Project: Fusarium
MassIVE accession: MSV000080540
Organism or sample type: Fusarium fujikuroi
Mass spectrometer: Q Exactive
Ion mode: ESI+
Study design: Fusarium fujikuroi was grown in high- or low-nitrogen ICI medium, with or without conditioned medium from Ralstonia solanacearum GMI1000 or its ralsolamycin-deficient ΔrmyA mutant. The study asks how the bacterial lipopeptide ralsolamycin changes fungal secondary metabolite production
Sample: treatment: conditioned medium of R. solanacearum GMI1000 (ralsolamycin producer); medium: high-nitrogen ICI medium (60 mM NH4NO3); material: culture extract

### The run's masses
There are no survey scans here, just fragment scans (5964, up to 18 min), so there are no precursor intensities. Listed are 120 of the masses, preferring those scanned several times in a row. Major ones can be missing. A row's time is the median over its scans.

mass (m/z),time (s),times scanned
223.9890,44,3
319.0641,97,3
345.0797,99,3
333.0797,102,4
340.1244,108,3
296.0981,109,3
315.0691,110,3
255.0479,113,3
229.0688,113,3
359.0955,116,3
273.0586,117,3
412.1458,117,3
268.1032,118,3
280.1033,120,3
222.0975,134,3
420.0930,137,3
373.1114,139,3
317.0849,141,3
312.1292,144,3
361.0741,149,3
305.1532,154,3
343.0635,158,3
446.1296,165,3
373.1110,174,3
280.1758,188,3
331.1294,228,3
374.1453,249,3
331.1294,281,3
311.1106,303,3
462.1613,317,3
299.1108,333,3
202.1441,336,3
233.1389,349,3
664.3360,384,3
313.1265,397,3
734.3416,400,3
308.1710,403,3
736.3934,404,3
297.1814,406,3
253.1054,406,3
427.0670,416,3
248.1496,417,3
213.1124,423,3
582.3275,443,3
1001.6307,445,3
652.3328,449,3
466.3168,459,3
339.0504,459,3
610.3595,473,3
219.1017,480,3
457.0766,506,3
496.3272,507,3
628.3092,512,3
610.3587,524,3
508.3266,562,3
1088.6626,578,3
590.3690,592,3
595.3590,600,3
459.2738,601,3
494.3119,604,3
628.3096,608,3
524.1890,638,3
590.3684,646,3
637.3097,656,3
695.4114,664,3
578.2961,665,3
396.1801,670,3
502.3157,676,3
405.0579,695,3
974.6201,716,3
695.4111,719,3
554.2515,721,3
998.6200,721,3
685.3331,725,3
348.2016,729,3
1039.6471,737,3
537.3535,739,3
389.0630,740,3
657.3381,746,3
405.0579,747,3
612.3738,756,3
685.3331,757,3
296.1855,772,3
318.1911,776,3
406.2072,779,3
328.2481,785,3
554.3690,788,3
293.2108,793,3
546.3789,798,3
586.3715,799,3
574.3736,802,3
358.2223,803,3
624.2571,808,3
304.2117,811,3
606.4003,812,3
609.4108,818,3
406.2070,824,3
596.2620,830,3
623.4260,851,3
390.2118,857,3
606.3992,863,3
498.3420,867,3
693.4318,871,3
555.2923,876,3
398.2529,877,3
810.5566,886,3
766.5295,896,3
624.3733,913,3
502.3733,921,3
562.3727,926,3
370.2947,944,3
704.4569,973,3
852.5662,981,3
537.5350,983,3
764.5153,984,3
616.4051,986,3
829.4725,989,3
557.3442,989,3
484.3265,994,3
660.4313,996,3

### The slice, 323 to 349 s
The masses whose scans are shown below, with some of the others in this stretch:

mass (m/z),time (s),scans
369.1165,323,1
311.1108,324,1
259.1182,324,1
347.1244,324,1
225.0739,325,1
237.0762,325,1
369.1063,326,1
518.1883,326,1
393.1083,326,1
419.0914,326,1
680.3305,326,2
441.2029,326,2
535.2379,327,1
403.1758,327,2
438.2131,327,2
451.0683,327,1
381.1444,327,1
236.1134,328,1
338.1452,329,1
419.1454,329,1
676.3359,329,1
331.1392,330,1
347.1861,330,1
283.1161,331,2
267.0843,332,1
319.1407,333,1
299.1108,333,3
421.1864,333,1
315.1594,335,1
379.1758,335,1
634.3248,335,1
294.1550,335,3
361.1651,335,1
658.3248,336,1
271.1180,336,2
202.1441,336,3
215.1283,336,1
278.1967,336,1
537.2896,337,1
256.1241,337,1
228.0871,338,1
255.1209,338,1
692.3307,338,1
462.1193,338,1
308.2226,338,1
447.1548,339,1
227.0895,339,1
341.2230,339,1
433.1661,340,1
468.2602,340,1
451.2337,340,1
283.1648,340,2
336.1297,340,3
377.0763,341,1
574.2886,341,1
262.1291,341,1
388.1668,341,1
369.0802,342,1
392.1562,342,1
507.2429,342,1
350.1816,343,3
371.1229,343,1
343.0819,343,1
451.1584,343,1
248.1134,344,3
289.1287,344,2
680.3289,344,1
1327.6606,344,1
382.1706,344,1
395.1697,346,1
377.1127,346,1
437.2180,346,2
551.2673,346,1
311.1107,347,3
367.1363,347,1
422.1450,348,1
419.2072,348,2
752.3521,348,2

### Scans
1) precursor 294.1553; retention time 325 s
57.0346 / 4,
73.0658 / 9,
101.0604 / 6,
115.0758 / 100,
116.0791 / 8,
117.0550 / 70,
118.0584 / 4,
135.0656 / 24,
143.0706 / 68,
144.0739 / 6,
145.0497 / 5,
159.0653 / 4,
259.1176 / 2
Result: Ion C12H24NO7+, likely [M+NH4]+ of C12H20O7; structure open.
Assigned peaks: 73.0658 C4H9O+; 101.0604 C5H9O2+ loss of C7H15NO5; 115.0758 C6H11O2+ loss of C6H13NO5; 117.0550 C5H9O3+ loss of C7H15NO4; 135.0656 C5H11O4+ loss of C7H13NO3; 145.0497 C6H9O4+ loss of C6H15NO3

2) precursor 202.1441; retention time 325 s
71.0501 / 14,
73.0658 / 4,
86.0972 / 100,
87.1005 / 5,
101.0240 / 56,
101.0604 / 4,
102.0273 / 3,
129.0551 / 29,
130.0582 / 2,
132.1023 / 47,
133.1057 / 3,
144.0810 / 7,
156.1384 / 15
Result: Ion C10H20NO3+, likely [M+H]+ of C10H19NO3; structure open. Class: Carboxylic acids and derivatives.
Assigned peaks: 71.0501 C4H7O+ loss of C6H13NO2; 86.0972 C5H12N+ loss of C5H8O3; 101.0240 C4H5O3+ loss of C6H15N; 101.0604 C5H9O2+ loss of C5H11NO; 129.0551 C6H9O3+ loss of C4H11N; 132.1023 C6H14NO2+ loss of C4H6O; 156.1384 C9H18NO+ loss of CH2O2

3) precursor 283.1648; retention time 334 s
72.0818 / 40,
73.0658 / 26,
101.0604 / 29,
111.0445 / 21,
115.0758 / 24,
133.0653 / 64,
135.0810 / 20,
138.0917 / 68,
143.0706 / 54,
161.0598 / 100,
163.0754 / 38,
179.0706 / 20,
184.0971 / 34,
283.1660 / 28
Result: Small ions: 138.0917 C8H12NO+, 135.0810 C9H11O+, 115.0758 C6H11O2+, 111.0445 C6H7O2+, 101.0604 C5H9O2+. Tentative formulas, best first: C14H23N2O4+ 0.22. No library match.

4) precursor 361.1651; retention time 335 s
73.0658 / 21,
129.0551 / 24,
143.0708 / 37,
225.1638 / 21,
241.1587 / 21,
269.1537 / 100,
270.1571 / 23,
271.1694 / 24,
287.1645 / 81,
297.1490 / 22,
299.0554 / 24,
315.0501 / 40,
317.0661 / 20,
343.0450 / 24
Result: The ion is C20H25O6+.
Assigned peaks: 73.0658 C4H9O+; 129.0551 C6H9O3+; 225.1638 C17H21+ loss of C3H4O6; 241.1587 C17H21O+ loss of C3H4O5; 269.1537 C18H21O2+ loss of C2H4O4; 271.1694 C18H23O2+ loss of C2H2O4; 287.1645 C18H23O3+ loss of C2H2O3; 297.1490 C19H21O3+ loss of CH2O2 + H2O

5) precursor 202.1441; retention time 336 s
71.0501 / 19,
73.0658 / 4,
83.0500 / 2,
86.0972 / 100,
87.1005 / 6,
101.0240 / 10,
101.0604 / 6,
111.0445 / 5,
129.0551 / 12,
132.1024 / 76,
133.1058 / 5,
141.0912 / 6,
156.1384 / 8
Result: Ion C10H20NO3+, likely [M+H]+ of C10H19NO3; structure open. Class: Carboxylic acids and derivatives.
Assigned peaks: 71.0501 C4H7O+ loss of C6H13NO2; 86.0972 C5H12N+ loss of C5H8O3; 101.0240 C4H5O3+ loss of C6H15N; 101.0604 C5H9O2+ loss of C5H11NO; 111.0445 C6H7O2+; 129.0551 C6H9O3+ loss of C4H11N; 132.1024 C6H14NO2+ loss of C4H6O; 141.0912 C8H13O2+ loss of C2H7NO; 156.1384 C9H18NO+ loss of CH2O2

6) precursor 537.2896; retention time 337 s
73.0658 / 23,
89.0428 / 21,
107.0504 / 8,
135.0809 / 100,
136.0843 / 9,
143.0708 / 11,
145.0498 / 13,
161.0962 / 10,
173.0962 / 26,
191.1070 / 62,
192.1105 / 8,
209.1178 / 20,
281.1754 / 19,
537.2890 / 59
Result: Small ions: 135.0809 C9H11O+. No confident formula. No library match.

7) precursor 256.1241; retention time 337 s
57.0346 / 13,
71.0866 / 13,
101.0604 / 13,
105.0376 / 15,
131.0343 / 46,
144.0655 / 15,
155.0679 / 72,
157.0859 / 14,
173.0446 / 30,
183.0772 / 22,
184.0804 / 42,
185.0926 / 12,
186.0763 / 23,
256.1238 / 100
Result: No confident formula. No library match.

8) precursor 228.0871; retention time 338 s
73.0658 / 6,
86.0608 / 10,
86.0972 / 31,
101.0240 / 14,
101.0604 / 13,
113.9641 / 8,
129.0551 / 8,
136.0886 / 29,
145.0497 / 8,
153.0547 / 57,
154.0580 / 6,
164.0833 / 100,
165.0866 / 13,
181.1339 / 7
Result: Ion formula probably C10H14NO5+. Another ion of the same compound would help confirm this.

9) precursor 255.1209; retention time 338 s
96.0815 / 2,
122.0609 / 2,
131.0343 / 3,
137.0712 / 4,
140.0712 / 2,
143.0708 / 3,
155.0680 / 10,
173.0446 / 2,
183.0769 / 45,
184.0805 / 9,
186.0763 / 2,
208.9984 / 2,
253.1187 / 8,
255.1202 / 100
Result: Small ions: 137.0712 C7H9N2O+. No confident formula. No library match.

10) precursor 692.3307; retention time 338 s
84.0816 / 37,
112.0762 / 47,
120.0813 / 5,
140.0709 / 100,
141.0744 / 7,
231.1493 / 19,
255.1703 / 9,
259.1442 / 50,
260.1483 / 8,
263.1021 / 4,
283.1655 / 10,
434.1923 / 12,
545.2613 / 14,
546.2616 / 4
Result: Small ions: 140.0709 C7H10NO2+, 112.0762 C6H10NO+, 84.0816 C5H10N+. Commonly read as 84.0816 (lysine or pipecolate immonium), though other structures fit. No confident formula. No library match.

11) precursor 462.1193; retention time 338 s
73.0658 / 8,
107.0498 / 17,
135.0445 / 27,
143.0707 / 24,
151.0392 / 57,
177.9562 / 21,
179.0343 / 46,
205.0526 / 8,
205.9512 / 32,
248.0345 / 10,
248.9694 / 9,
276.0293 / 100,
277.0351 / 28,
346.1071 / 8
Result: Small ions: 107.0498 C7H7O+. Tentative formulas, best first: C17H24N3O10S+ 0.13. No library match.

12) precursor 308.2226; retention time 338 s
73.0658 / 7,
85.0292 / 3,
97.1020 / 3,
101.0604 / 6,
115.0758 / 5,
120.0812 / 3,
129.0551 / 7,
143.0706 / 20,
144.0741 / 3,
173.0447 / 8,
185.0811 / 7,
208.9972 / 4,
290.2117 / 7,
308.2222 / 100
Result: Ion formula probably C18H30NO3+. A better scan would help confirm this.
Assigned peaks: 73.0658 C4H9O+; 85.0292 C4H5O2+; 97.1020 C7H13+; 101.0604 C5H9O2+; 115.0758 C6H11O2+ loss of C12H19NO; 120.0812 C8H10N+ loss of C10H20O3; 129.0551 C6H9O3+ loss of C12H21N; 290.2117 C18H28NO2+ loss of H2O; 308.2222 C18H30NO3+ (precursor)

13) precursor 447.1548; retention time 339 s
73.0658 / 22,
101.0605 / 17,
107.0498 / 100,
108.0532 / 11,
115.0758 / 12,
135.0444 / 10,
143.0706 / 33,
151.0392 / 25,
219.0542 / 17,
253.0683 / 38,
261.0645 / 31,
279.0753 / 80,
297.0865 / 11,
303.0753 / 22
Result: Small ions: 115.0758 C6H11O2+, 107.0498 C7H7O+, 101.0605 C5H9O2+. No confident formula. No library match.

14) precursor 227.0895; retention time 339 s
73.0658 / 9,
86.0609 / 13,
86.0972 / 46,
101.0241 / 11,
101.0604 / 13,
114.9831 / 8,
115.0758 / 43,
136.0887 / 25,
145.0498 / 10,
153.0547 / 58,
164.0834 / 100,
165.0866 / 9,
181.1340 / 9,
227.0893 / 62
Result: Small ions: 115.0758 C6H11O2+, 101.0604 C5H9O2+, 101.0241 C4H5O3+, 86.0609 C4H8NO+. No confident formula. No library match.

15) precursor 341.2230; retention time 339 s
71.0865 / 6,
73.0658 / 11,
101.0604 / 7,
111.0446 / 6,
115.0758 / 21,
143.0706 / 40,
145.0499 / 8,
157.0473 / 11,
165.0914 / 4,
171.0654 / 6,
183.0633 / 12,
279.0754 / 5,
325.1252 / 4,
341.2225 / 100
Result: Small ions: 115.0758 C6H11O2+, 111.0446 C6H7O2+, 101.0604 C5H9O2+. No confident formula. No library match.

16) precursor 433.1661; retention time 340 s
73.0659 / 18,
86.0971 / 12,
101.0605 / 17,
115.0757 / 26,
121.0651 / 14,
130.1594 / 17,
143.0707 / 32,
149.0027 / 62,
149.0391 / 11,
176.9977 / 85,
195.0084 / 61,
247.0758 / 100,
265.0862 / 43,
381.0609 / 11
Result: Small ions: 130.1594 C8H20N+, 121.0651 C8H9O+, 115.0757 C6H11O2+, 101.0605 C5H9O2+, 86.0971 C5H12N+. No confident formula. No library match.

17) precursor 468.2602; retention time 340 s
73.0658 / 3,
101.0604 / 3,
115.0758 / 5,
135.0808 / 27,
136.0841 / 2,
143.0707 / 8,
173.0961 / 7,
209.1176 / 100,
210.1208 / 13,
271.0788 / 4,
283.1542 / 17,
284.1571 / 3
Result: Likely CC(C)(c1ccc(OCC(O)CO)cc1)c1ccc(OCC(O)COCC(O)CO)cc1 (C24H34O8, [M+NH4]+). Class: Benzene and substituted derivatives.
Assigned peaks: 115.0758 C6H11O2+; 135.0808 C9H11O+; 173.0961 C12H13O+; 209.1176 C12H17O3+ (*C(C)(C)c1ccc(OCC(O)CO)cc1); 283.1542 C15H23O5+ (*C(C)(C)c1ccc(OCC(O)COCC(O)CO)cc1)
Chance of each structure for C24H34O8 [M+NH4]+: CC(C)(c1ccc(OCC(O)CO)cc1)c1ccc(OCC(O)COCC(O)CO)cc1: 0.72; something else: 0.28

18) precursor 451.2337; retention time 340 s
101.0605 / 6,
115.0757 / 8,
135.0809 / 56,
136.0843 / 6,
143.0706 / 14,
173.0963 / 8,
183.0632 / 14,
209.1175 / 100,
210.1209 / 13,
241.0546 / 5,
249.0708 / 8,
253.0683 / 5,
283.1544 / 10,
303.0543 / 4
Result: Appears at about the same time as scan 17, and together they fit one molecule, C24H34O8, as [M+NH4]+ there and [M+H]+ here. Likely CC(C)(c1ccc(OCC(O)CO)cc1)c1ccc(OCC(O)COCC(O)CO)cc1 (C24H34O8, [M+H]+). Class: Benzene and substituted derivatives.
Assigned peaks: 101.0605 C5H9O2+; 115.0757 C6H11O2+; 135.0809 C9H11O+; 173.0963 C12H13O+; 209.1175 C12H17O3+ (*C(C)(C)c1ccc(OCC(O)CO)cc1); 283.1544 C15H23O5+ (*C(C)(C)c1ccc(OCC(O)COCC(O)CO)cc1)
Chance of each structure for C24H34O8 [M+H]+: CC(C)(c1ccc(OCC(O)CO)cc1)c1ccc(OCC(O)COCC(O)CO)cc1: 0.76; something else: 0.24

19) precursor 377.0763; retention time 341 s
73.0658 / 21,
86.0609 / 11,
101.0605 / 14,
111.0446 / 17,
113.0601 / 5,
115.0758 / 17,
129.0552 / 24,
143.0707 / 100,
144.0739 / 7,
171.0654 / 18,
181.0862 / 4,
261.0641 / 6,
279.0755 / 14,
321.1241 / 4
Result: Small ions: 129.0552 C6H9O3+, 115.0758 C6H11O2+, 111.0446 C6H7O2+, 101.0605 C5H9O2+, 86.0609 C4H8NO+. Tentative formulas, best first: C20H13N2O6+ 0.27. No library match.

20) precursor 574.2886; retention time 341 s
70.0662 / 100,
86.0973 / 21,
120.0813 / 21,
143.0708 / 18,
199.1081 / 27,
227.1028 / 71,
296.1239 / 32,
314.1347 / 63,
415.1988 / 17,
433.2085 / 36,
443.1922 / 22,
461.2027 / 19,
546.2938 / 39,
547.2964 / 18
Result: Ion C28H40N5O8+, likely [M+H]+ of C28H39N5O8; structure open.
Assigned peaks: 70.0662 C4H8N+; 86.0973 C5H12N+; 120.0813 C8H10N+; 199.1081 C9H15N2O3+; 227.1028 C10H15N2O4+; 296.1239 C13H18N3O5+; 314.1347 C13H20N3O6+; 415.1988 C21H27N4O5+ loss of C7H13NO3; 433.2085 C21H29N4O6+ loss of C7H11NO2; 443.1922 C22H27N4O6+ loss of C6H13NO2; 461.2027 C22H29N4O7+ loss of C6H11NO; 546.2938 C27H40N5O7+ loss of CO
Chance of each structure for C28H39N5O8 [M+H]+: CCC(C)C1NC(=O)C(Cc2ccccc2)NC(=O)C(CO)NC(=O)C(CCC(=O)O)NC(=O)C2CCCN2C1=O (in silico): 0.14; something else: 0.86

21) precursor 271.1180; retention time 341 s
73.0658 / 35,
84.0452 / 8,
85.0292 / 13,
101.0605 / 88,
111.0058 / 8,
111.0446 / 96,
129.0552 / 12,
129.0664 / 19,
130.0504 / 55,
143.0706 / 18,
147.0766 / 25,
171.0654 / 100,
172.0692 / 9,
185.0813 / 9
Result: Small ions: 147.0766 C5H11N2O3+, 129.0664 C5H9N2O2+, 129.0552 C6H9O3+, 111.0446 C6H7O2+, 101.0605 C5H9O2+, 85.0292 C4H5O2+, 84.0452 C4H6NO+. Tentative formulas, best first: C13H19O6+ 0.31. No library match.

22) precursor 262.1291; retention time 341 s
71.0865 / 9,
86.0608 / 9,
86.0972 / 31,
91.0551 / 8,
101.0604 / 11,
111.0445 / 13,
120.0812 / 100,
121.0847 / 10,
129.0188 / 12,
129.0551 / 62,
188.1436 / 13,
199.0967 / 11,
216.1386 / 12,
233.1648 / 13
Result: Ion formula probably C11H20NO6+. A better scan would help confirm this.
Assigned peaks: 71.0865 C5H11+ loss of C6H9NO6; 91.0551 C7H7+; 101.0604 C5H9O2+ loss of C6H11NO4; 111.0445 C6H7O2+ loss of C5H13NO4; 129.0188 C5H5O4+ loss of C6H15NO2; 129.0551 C6H9O3+ loss of C5H11NO3; 199.0967 C10H15O4+ loss of CH5NO2

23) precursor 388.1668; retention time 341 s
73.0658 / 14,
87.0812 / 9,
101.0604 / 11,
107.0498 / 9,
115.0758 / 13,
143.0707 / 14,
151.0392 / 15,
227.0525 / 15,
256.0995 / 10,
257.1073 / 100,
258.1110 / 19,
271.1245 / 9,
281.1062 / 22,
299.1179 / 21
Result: Ion formula probably C20H23FN3O4+.
Assigned peaks: 73.0658 C4H9O+; 87.0812 C5H11O+; 101.0604 C5H9O2+; 115.0758 C6H11O2+; 151.0392 C8H7O3+; 256.0995 C12H15FNO4+ loss of C8H8N2; 257.1073 C18H13N2+; 299.1179 C20H15N2O+

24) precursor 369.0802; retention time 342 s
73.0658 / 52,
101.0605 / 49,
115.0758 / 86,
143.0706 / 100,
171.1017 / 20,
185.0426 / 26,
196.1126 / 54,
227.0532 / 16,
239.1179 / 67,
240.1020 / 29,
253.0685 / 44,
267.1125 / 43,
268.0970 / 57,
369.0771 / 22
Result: Small ions: 115.0758 C6H11O2+, 101.0605 C5H9O2+. No confident formula. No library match.

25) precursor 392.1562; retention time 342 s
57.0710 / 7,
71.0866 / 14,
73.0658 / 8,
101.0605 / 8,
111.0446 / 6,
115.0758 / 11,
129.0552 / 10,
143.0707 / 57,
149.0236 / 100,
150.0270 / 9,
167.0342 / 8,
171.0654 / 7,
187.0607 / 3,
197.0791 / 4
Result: Small ions: 129.0552 C6H9O3+, 115.0758 C6H11O2+, 111.0446 C6H7O2+, 101.0605 C5H9O2+. Tentative formulas, best first: C16H26NO10+ 0.14. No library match.

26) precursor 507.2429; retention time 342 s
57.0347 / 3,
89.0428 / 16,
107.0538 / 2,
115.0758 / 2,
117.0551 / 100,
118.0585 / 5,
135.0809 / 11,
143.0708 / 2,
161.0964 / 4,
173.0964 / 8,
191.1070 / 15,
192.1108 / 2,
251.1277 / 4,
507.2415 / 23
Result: Ion formula probably C27H39O7S+.
Assigned peaks: 89.0428 C4H9S+; 117.0551 C5H9O3+; 135.0809 C9H11O+; 173.0964 C12H13O+; 191.1070 C12H15O2+; 251.1277 C14H19O4+; 507.2415 C27H39O7S+ (precursor)
Chance of each structure for C27H38O7S [M+H]+: CSCCCOCC(O)COc1ccc(C(C)(C)c2ccc(OCC(O)COC(C)=O)cc2)cc1 (in silico): 0.15; something else: 0.85

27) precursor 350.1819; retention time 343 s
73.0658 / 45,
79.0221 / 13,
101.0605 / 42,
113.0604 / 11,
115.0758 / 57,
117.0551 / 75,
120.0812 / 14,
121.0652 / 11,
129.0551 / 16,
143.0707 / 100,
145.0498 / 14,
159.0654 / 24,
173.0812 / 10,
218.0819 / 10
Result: Ion formula probably C15H28NO8+.
Assigned peaks: 73.0658 C4H9O+; 101.0605 C5H9O2+; 113.0604 C6H9O2+; 115.0758 C6H11O2+; 117.0551 C5H9O3+; 121.0652 C8H9O+; 129.0551 C6H9O3+; 145.0498 C6H9O4+; 159.0654 C7H11O4+ loss of C8H17NO4; 173.0812 C8H13O4+ loss of C7H15NO4; 218.0819 C12H12NO3+

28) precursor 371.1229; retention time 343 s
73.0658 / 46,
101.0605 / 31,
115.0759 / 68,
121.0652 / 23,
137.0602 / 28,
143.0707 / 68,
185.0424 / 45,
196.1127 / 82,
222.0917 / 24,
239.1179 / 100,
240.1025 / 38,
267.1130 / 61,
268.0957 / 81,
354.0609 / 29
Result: Small ions: 121.0652 C8H9O+, 115.0759 C6H11O2+, 101.0605 C5H9O2+. Tentative formulas, best first: C19H19N2O6+ 0.40. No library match.

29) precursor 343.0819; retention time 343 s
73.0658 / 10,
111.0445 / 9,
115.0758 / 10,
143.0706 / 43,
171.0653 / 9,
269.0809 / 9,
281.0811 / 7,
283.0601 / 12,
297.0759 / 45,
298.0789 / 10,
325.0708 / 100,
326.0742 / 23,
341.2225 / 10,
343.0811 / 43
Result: Ion formula probably C18H15O7+. A better scan would help confirm this.
Assigned peaks: 111.0445 C6H7O2+; 269.0809 C16H13O4+ loss of C2H2O3; 281.0811 C17H13O4+ loss of CH2O3; 283.0601 C16H11O5+ loss of C2H4O2; 297.0759 C17H13O5+ loss of CH2O2; 325.0708 C18H13O6+ loss of H2O; 343.0811 C18H15O7+ (precursor)

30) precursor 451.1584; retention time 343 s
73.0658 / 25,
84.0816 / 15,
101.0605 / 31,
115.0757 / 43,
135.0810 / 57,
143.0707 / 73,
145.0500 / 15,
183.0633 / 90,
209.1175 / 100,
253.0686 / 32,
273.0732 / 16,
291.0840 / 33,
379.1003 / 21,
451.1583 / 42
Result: Small ions: 135.0810 C9H11O+, 115.0757 C6H11O2+, 101.0605 C5H9O2+, 84.0816 C5H10N+. No confident formula. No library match.

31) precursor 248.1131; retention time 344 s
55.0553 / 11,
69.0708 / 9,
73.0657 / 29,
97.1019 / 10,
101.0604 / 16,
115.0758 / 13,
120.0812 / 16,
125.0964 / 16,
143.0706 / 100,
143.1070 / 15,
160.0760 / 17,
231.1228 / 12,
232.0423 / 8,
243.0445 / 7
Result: Ion formula probably C10H18NO6+. A better scan would help confirm this.
Assigned peaks: 55.0553 C4H7+ loss of C6H11NO6; 69.0708 C5H9+ loss of C5H9NO6; 73.0657 C4H9O+ loss of C6H9NO5; 97.1019 C7H13+ loss of C3H5NO6; 101.0604 C5H9O2+ loss of C5H9NO4; 115.0758 C6H11O2+ loss of C4H7NO4; 120.0812 C8H10N+; 125.0964 C8H13O+ loss of C2H5NO5; 143.1070 C8H15O2+ loss of C2H3NO4

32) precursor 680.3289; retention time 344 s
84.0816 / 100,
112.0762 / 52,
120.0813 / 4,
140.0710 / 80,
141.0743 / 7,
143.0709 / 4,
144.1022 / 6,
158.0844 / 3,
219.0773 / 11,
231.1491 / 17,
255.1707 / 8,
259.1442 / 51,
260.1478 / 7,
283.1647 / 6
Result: Small ions: 144.1022 C7H14NO2+, 140.0710 C7H10NO2+, 112.0762 C6H10NO+, 84.0816 C5H10N+. Commonly read as 84.0816 (lysine or pipecolate immonium), though other structures fit. No confident formula. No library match.

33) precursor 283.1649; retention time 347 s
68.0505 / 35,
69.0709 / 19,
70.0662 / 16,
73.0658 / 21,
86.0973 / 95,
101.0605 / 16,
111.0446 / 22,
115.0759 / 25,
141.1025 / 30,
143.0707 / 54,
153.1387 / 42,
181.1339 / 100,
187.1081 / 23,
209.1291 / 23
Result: Small ions: 153.1387 C9H17N2+, 141.1025 C7H13N2O+, 115.0759 C6H11O2+, 111.0446 C6H7O2+, 101.0605 C5H9O2+, 86.0973 C5H12N+. Commonly read as 86.0973 (leucine or isoleucine immonium), though other structures fit. Tentative formulas, best first: C14H23N2O4+ 0.41. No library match.

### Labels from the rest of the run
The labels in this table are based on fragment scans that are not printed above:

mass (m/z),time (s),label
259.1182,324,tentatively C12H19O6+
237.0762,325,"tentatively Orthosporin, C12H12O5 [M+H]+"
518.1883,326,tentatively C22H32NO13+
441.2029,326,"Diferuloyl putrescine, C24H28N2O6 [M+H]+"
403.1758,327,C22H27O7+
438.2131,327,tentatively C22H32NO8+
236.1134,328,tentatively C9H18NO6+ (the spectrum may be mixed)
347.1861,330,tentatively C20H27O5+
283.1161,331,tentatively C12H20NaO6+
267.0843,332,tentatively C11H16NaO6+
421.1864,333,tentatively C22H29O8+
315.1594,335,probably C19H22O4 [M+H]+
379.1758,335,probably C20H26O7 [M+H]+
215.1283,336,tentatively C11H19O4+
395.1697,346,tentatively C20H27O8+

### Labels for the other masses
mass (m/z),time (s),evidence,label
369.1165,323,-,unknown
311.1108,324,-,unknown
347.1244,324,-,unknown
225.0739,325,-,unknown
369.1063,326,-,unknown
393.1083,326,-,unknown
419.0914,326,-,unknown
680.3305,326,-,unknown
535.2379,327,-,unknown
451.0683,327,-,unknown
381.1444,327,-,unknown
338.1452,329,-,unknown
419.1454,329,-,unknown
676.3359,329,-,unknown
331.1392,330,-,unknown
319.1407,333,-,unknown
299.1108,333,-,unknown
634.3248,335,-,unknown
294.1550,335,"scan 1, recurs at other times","probably C12H20O7 [M+NH4]+ (perhaps background, or a peak's tail)"
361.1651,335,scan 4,C20H25O6+
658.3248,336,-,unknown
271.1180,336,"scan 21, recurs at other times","unknown (perhaps background, or a peak's tail)"
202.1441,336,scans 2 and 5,probably C10H19NO3 [M+H]+
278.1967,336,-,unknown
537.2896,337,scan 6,unknown
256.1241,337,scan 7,unknown
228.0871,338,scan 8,tentatively C10H14NO5+
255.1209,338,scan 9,unknown
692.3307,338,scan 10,unknown
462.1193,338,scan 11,unknown
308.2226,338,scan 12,tentatively C18H30NO3+
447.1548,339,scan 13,unknown
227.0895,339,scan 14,unknown
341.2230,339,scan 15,unknown
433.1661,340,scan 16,unknown
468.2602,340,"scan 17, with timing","probably [M+NH4]+ of the molecule that gives 451.2337 (C24H34O8), usually a lab contaminant"
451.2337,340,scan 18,"likely CC(C)(c1ccc(OCC(O)CO)cc1)c1ccc(OCC(O)COCC(O)CO)cc1, C24H34O8 [M+H]+, usually a lab contaminant"
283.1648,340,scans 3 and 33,unknown
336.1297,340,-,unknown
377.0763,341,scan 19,unknown
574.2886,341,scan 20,probably C28H39N5O8 [M+H]+
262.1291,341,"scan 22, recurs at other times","tentatively C11H20NO6+ (perhaps background, or a peak's tail)"
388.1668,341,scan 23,tentatively C20H23FN3O4+
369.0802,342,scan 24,unknown
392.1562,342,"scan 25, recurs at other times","unknown (perhaps background, or a peak's tail)"
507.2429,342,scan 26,tentatively C27H39O7S+
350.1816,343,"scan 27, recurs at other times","tentatively C15H28NO8+ (perhaps background, or a peak's tail)"
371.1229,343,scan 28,unknown
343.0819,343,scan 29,tentatively C18H15O7+
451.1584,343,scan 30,unknown
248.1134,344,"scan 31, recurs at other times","tentatively C10H18NO6+ (perhaps background, or a peak's tail)"
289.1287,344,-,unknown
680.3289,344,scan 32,unknown
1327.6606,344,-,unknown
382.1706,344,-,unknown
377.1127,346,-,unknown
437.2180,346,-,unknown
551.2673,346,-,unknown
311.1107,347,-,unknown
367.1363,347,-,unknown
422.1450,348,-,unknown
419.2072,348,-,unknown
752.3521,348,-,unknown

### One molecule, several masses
- At 340 s, 2 masses probably come from one molecule, likely CC(C)(c1ccc(OCC(O)CO)cc1)c1ccc(OCC(O)COCC(O)CO)cc1 (C24H34O8), usually a lab contaminant: 451.2337 [M+H]+ and 468.2602 [M+NH4]+.